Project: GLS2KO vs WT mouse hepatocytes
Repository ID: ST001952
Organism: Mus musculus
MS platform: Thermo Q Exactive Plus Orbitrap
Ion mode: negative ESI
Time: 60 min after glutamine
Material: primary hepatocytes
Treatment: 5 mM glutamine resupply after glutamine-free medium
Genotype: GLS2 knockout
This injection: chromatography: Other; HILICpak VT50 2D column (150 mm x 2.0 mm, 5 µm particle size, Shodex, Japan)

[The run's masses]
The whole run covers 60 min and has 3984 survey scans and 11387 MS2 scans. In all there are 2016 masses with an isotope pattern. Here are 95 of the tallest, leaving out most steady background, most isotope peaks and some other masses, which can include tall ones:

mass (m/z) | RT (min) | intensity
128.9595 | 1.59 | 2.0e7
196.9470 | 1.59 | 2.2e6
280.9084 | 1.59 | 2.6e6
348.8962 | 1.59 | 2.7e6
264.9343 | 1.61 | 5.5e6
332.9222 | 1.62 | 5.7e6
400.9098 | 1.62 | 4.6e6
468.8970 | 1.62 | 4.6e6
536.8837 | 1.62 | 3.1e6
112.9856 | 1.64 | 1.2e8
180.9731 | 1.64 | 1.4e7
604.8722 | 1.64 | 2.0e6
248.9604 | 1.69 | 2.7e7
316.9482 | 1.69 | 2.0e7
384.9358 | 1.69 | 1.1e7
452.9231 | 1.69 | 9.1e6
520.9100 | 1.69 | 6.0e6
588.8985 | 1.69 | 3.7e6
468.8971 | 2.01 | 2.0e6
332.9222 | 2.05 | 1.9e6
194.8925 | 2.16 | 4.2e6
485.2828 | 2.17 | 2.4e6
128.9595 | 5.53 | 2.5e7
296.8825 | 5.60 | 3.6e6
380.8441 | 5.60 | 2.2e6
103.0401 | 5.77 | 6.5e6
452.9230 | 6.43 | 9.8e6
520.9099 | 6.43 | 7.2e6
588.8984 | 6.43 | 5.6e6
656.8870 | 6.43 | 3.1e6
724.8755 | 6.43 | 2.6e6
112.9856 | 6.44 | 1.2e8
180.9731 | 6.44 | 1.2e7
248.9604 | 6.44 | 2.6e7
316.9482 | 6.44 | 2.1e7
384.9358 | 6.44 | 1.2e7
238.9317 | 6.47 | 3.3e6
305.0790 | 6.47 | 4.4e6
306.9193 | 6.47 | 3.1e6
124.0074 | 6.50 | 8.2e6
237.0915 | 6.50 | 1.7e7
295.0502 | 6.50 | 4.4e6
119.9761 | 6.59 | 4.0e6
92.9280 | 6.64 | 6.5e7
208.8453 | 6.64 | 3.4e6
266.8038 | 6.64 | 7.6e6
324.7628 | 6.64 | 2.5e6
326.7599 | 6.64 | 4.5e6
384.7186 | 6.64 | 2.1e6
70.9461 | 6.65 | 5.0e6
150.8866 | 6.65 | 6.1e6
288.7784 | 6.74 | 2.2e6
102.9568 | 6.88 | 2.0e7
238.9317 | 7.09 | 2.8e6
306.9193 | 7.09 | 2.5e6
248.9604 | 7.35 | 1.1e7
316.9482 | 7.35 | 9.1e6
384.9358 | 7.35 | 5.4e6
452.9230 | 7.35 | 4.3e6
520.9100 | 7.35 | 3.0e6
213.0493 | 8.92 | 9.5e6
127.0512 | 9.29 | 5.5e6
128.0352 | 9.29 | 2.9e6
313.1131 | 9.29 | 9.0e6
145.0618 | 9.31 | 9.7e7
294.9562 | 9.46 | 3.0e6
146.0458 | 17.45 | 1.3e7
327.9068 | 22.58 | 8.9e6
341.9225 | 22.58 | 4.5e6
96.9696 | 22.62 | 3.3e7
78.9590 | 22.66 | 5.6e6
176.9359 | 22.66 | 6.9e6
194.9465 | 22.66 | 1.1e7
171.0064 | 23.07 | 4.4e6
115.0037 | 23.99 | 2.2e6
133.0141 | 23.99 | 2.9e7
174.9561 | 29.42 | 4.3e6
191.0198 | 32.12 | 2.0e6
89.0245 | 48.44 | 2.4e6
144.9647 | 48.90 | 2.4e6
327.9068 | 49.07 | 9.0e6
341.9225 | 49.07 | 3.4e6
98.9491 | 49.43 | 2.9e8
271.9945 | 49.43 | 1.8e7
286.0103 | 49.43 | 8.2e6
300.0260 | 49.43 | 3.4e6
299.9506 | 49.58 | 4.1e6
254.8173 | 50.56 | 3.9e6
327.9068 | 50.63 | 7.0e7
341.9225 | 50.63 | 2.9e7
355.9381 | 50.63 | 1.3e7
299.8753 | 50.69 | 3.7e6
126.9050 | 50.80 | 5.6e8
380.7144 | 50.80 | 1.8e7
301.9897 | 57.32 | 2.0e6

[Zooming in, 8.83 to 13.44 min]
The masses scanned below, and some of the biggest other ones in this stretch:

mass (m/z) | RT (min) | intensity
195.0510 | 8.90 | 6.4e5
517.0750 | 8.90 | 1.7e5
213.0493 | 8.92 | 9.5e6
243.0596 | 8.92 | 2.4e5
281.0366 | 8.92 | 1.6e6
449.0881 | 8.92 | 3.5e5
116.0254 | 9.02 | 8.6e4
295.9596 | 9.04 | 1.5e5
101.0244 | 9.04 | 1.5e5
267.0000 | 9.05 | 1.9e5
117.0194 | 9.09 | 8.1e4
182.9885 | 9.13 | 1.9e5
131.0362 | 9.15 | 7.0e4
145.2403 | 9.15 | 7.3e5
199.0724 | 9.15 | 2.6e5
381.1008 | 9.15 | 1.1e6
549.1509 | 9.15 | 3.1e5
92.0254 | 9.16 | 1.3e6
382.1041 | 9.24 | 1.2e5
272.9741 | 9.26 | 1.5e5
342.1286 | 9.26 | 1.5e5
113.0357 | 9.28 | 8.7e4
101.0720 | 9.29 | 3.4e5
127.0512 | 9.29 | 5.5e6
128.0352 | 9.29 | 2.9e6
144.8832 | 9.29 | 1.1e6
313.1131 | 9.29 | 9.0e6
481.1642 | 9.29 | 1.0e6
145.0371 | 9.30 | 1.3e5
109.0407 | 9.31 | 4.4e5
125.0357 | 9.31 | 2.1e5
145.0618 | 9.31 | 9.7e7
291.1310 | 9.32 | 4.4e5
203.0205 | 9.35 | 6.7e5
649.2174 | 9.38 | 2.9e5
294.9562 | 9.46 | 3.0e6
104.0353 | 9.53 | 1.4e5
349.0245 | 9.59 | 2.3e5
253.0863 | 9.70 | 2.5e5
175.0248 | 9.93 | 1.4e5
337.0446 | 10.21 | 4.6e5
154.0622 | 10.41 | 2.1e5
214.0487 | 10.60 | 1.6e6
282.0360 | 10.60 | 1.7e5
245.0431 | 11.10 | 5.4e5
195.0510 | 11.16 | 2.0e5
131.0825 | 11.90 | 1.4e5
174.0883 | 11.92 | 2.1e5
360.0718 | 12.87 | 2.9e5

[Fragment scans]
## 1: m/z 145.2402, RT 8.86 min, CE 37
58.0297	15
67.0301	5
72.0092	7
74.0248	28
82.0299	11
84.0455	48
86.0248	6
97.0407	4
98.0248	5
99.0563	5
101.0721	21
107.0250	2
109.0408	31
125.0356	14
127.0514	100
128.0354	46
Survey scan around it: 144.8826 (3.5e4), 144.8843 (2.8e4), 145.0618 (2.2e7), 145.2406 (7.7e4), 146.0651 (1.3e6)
No annotation. The spectrum may be mixed.

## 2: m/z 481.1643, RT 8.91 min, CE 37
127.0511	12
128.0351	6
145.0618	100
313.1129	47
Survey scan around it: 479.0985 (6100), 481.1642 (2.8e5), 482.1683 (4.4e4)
Likely magnesium adduct ion: MgC15H29N4O12-.

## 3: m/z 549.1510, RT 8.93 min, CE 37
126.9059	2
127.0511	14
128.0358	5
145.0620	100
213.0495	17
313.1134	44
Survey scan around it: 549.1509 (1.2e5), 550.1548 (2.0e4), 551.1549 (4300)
Candidate ion formulas, none certain: C28H25N2O10-, score 0.25; C21H30N2O13P-, score 0.10.

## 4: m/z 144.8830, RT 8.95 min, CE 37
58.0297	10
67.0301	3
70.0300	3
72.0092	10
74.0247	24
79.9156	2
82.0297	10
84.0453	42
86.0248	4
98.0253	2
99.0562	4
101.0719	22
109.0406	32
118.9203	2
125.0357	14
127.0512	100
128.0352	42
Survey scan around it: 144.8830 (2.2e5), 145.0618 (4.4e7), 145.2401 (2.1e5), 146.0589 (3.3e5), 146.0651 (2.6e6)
No annotation. The spectrum may be mixed.

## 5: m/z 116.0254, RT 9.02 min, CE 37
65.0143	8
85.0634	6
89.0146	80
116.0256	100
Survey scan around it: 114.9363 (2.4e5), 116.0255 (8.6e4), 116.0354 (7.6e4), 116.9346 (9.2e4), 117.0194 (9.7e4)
C6H2N3-; most likely C6H3N3 as [M-H]-. No structure assigned. The spectrum may be mixed.

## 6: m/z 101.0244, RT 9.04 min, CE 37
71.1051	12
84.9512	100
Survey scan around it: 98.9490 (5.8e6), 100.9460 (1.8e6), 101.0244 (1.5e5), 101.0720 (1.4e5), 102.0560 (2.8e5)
Best ion formula, uncertain: C4H5O3-. The spectrum may be mixed.

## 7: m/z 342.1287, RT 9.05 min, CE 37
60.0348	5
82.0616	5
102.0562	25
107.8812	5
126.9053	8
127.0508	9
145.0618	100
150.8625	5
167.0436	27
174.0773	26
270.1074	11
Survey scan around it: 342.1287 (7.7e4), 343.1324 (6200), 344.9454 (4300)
No confident match or formula.

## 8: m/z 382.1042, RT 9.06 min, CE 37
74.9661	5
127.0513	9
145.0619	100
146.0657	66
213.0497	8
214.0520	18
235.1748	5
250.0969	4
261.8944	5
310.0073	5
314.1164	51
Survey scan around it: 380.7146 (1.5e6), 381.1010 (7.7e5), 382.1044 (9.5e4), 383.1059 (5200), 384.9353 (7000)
Unknown.

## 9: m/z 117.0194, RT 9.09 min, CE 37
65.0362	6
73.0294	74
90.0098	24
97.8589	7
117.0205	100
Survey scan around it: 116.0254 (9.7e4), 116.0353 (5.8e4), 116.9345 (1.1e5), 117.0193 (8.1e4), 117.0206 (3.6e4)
C4H5O4-; most likely C4H6O4 as [M-H]-. No structure assigned.
Chance of each structure for C4H6O4 [M-H]-:
36% Succinic acid, O=C(O)CCC(=O)O
8% 2-(2-hydroxyoxiran-2-yl)acetic acid, O=C(O)CC1(O)CO1
5% CC(O)C(=O)C(=O)O
51% none of these
Annotated peaks:
73.0294 = C3H5O2- loss of CO2
117.0205 = precursor

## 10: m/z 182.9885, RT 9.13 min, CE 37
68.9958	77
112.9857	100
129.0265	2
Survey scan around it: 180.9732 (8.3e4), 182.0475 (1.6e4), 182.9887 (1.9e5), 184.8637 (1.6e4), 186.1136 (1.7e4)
Composition C3HF6O2-; not identified further.
Annotated peaks:
68.9958 = CF3- loss of C2HF3O2
112.9857 = C2F3O2- loss of CHF3

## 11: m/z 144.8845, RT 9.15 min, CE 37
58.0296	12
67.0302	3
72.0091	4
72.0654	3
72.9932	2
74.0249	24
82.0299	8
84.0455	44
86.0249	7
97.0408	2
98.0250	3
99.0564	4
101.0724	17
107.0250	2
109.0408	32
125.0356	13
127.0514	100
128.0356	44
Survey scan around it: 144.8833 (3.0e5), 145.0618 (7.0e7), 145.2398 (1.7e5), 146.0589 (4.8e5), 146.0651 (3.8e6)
No annotation. The spectrum may be mixed.

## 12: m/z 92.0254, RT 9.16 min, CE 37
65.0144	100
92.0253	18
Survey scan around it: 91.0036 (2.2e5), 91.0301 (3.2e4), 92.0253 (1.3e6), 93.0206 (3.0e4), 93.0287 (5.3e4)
C4H2N3-; most likely C4H3N3 as [M-H]-. No structure assigned. Class: Organonitrogen compounds.
Chance of each structure for C4H3N3 [M-H]-:
47% 2-(aminomethylidene)propanedinitrile, N#CC(C#N)=CN
5% 2-aminobut-2-enedinitrile, N#CC=C(N)C#N
4% 1H-pyrazole-4-carbonitrile, N#Cc1cn[nH]c1
44% none of these
Annotated peaks:
65.0144 = C3HN2- loss of HCN
92.0253 = precursor

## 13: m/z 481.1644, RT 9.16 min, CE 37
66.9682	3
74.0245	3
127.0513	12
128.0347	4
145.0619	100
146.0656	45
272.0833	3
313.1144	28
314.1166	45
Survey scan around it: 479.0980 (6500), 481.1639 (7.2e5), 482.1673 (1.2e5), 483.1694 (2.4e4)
Unassigned.

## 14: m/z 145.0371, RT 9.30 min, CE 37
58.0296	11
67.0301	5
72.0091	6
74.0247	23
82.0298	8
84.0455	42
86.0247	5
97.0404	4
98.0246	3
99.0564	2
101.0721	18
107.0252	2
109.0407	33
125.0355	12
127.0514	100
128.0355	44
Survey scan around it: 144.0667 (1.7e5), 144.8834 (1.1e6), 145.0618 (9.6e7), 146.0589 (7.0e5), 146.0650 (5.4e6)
Unknown. The spectrum may be mixed.

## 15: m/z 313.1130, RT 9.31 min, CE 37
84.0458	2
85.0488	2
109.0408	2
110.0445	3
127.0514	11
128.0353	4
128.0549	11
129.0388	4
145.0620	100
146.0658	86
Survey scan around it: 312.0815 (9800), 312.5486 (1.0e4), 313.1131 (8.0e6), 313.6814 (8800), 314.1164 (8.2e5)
No confident match or formula.

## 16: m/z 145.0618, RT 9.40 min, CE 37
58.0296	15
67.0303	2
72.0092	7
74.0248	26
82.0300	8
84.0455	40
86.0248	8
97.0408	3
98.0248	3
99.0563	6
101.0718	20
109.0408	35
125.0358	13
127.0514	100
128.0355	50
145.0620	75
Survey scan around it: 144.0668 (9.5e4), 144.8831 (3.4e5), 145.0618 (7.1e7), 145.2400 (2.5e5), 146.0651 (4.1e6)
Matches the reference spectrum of Glutamine. Formula C5H10N2O3, ion [M-H]-, structure N=C(O)CCC(N)C(=O)O. The isomer Ala-gly (CC(N)C(=O)NCC(=O)O) fits about as well. (Carboxylic acids and derivatives).
Annotated peaks:
58.0296 = C2H4NO- loss of C3H5NO2
72.0092 = C2H2NO2- loss of C3H7NO
74.0248 = C2H4NO2- loss of C3H5NO
84.0455 = C4H6NO- loss of CH3NO2
98.0248 = C4H4NO2- loss of CH5NO
101.0718 = C4H9N2O- loss of CO2
109.0408 = C5H5N2O- loss of 2 H2O
127.0514 = C5H7N2O2- loss of H2O
128.0355 = C5H6NO3- loss of NH3
145.0620 = precursor

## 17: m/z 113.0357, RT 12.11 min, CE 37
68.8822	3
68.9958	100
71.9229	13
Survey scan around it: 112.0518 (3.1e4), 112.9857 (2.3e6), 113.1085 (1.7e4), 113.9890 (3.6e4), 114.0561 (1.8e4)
C4H5N2O2-; most likely C4H6N2O2 as [M-H]-. No structure assigned. Much of the strong signal is not assigned to this ion. The spectrum may be mixed.

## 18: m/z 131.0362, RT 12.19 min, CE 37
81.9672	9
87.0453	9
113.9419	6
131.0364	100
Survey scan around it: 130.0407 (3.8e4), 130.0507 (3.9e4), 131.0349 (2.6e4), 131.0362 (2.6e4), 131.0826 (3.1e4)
Best ion formula, uncertain: C6H3N4-. The spectrum may be mixed.

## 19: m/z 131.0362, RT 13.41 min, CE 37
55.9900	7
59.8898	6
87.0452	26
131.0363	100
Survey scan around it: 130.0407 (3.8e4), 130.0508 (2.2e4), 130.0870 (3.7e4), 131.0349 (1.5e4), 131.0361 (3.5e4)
Best ion formula, uncertain: C6H3N4-.

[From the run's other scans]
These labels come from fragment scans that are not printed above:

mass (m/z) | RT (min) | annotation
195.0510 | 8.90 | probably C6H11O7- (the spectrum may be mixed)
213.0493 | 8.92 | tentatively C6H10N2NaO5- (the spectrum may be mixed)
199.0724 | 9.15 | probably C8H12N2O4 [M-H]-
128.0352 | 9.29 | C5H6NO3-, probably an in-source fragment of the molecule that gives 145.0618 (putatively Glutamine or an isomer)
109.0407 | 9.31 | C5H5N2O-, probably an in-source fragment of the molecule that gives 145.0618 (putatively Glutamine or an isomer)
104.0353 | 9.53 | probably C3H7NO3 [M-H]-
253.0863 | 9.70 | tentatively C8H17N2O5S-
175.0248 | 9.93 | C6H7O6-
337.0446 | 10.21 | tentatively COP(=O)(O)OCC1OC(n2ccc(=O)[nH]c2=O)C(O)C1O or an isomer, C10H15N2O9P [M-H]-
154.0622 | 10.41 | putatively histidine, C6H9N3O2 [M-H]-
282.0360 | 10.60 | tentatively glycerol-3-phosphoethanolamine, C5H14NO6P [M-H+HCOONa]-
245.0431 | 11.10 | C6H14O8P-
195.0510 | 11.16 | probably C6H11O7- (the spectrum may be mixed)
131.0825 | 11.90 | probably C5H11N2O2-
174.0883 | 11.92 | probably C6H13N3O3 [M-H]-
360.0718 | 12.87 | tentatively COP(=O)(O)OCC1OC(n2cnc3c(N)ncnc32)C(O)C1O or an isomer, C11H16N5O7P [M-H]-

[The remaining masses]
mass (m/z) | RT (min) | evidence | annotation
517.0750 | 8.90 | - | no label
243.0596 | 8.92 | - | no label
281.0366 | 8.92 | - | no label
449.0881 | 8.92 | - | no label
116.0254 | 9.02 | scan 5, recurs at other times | probably C6H3N3 [M-H]- (the spectrum may be mixed) (perhaps background, or a peak's tail)
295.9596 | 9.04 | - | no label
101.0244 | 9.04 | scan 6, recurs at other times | tentatively C4H5O3- (the spectrum may be mixed) (perhaps background, or a peak's tail)
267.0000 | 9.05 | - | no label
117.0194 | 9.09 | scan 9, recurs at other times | probably C4H6O4 [M-H]- (perhaps background, or a peak's tail)
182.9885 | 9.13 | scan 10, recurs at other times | C3HF6O2- (perhaps background, or a peak's tail)
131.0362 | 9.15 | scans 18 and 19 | tentatively C6H3N4- (the spectrum may be mixed)
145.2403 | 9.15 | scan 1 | no label
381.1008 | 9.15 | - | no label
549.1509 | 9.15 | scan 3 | no label
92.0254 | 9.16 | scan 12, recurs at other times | probably C4H3N3 [M-H]- (perhaps background, or a peak's tail)
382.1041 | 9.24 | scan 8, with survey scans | probably an isotope peak of 381.1008
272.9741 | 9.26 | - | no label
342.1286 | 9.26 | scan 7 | no label
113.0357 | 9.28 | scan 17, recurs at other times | probably C4H6N2O2 [M-H]- (the spectrum may be mixed) (perhaps background, or a peak's tail)
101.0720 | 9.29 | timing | probably an in-source fragment of the molecule that gives 145.0618 (putatively Glutamine or an isomer)
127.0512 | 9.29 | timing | probably [M-H-H2O]- of the molecule that gives 145.0618 (putatively Glutamine or an isomer)
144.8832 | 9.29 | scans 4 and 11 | no label
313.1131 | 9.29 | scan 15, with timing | probably [2M+Na-2H]- of the molecule that gives 145.0618 (putatively Glutamine or an isomer)
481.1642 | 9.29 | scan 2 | probably a magnesium adduct ion
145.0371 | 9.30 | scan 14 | no label
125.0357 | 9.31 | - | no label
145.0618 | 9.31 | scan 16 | putatively Glutamine or an isomer, C5H10N2O3 [M-H]-
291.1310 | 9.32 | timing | probably [2M-H]- of the molecule that gives 145.0618 (putatively Glutamine or an isomer)
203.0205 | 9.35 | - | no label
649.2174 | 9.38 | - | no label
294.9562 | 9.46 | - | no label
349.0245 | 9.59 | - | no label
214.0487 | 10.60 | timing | probably [M-H]- of the molecule that gives 282.0360 (tentatively glycerol-3-phosphoethanolamine)

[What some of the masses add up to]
- At 9.31 min, 7 masses probably come from one molecule, putatively Glutamine or an isomer (C5H10N2O3): 145.0618 [M-H]-, 127.0512 [M-H-H2O]-, 291.1310 [2M-H]-, 313.1131 [2M+Na-2H]-, 101.0720 fragment, 109.0407 fragment and 128.0352 fragment.
- At 10.60 min, 2 masses probably come from one molecule, tentatively glycerol-3-phosphoethanolamine (C5H14NO6P): 282.0360 [M-H+HCOONa]- and 214.0487 [M-H]-.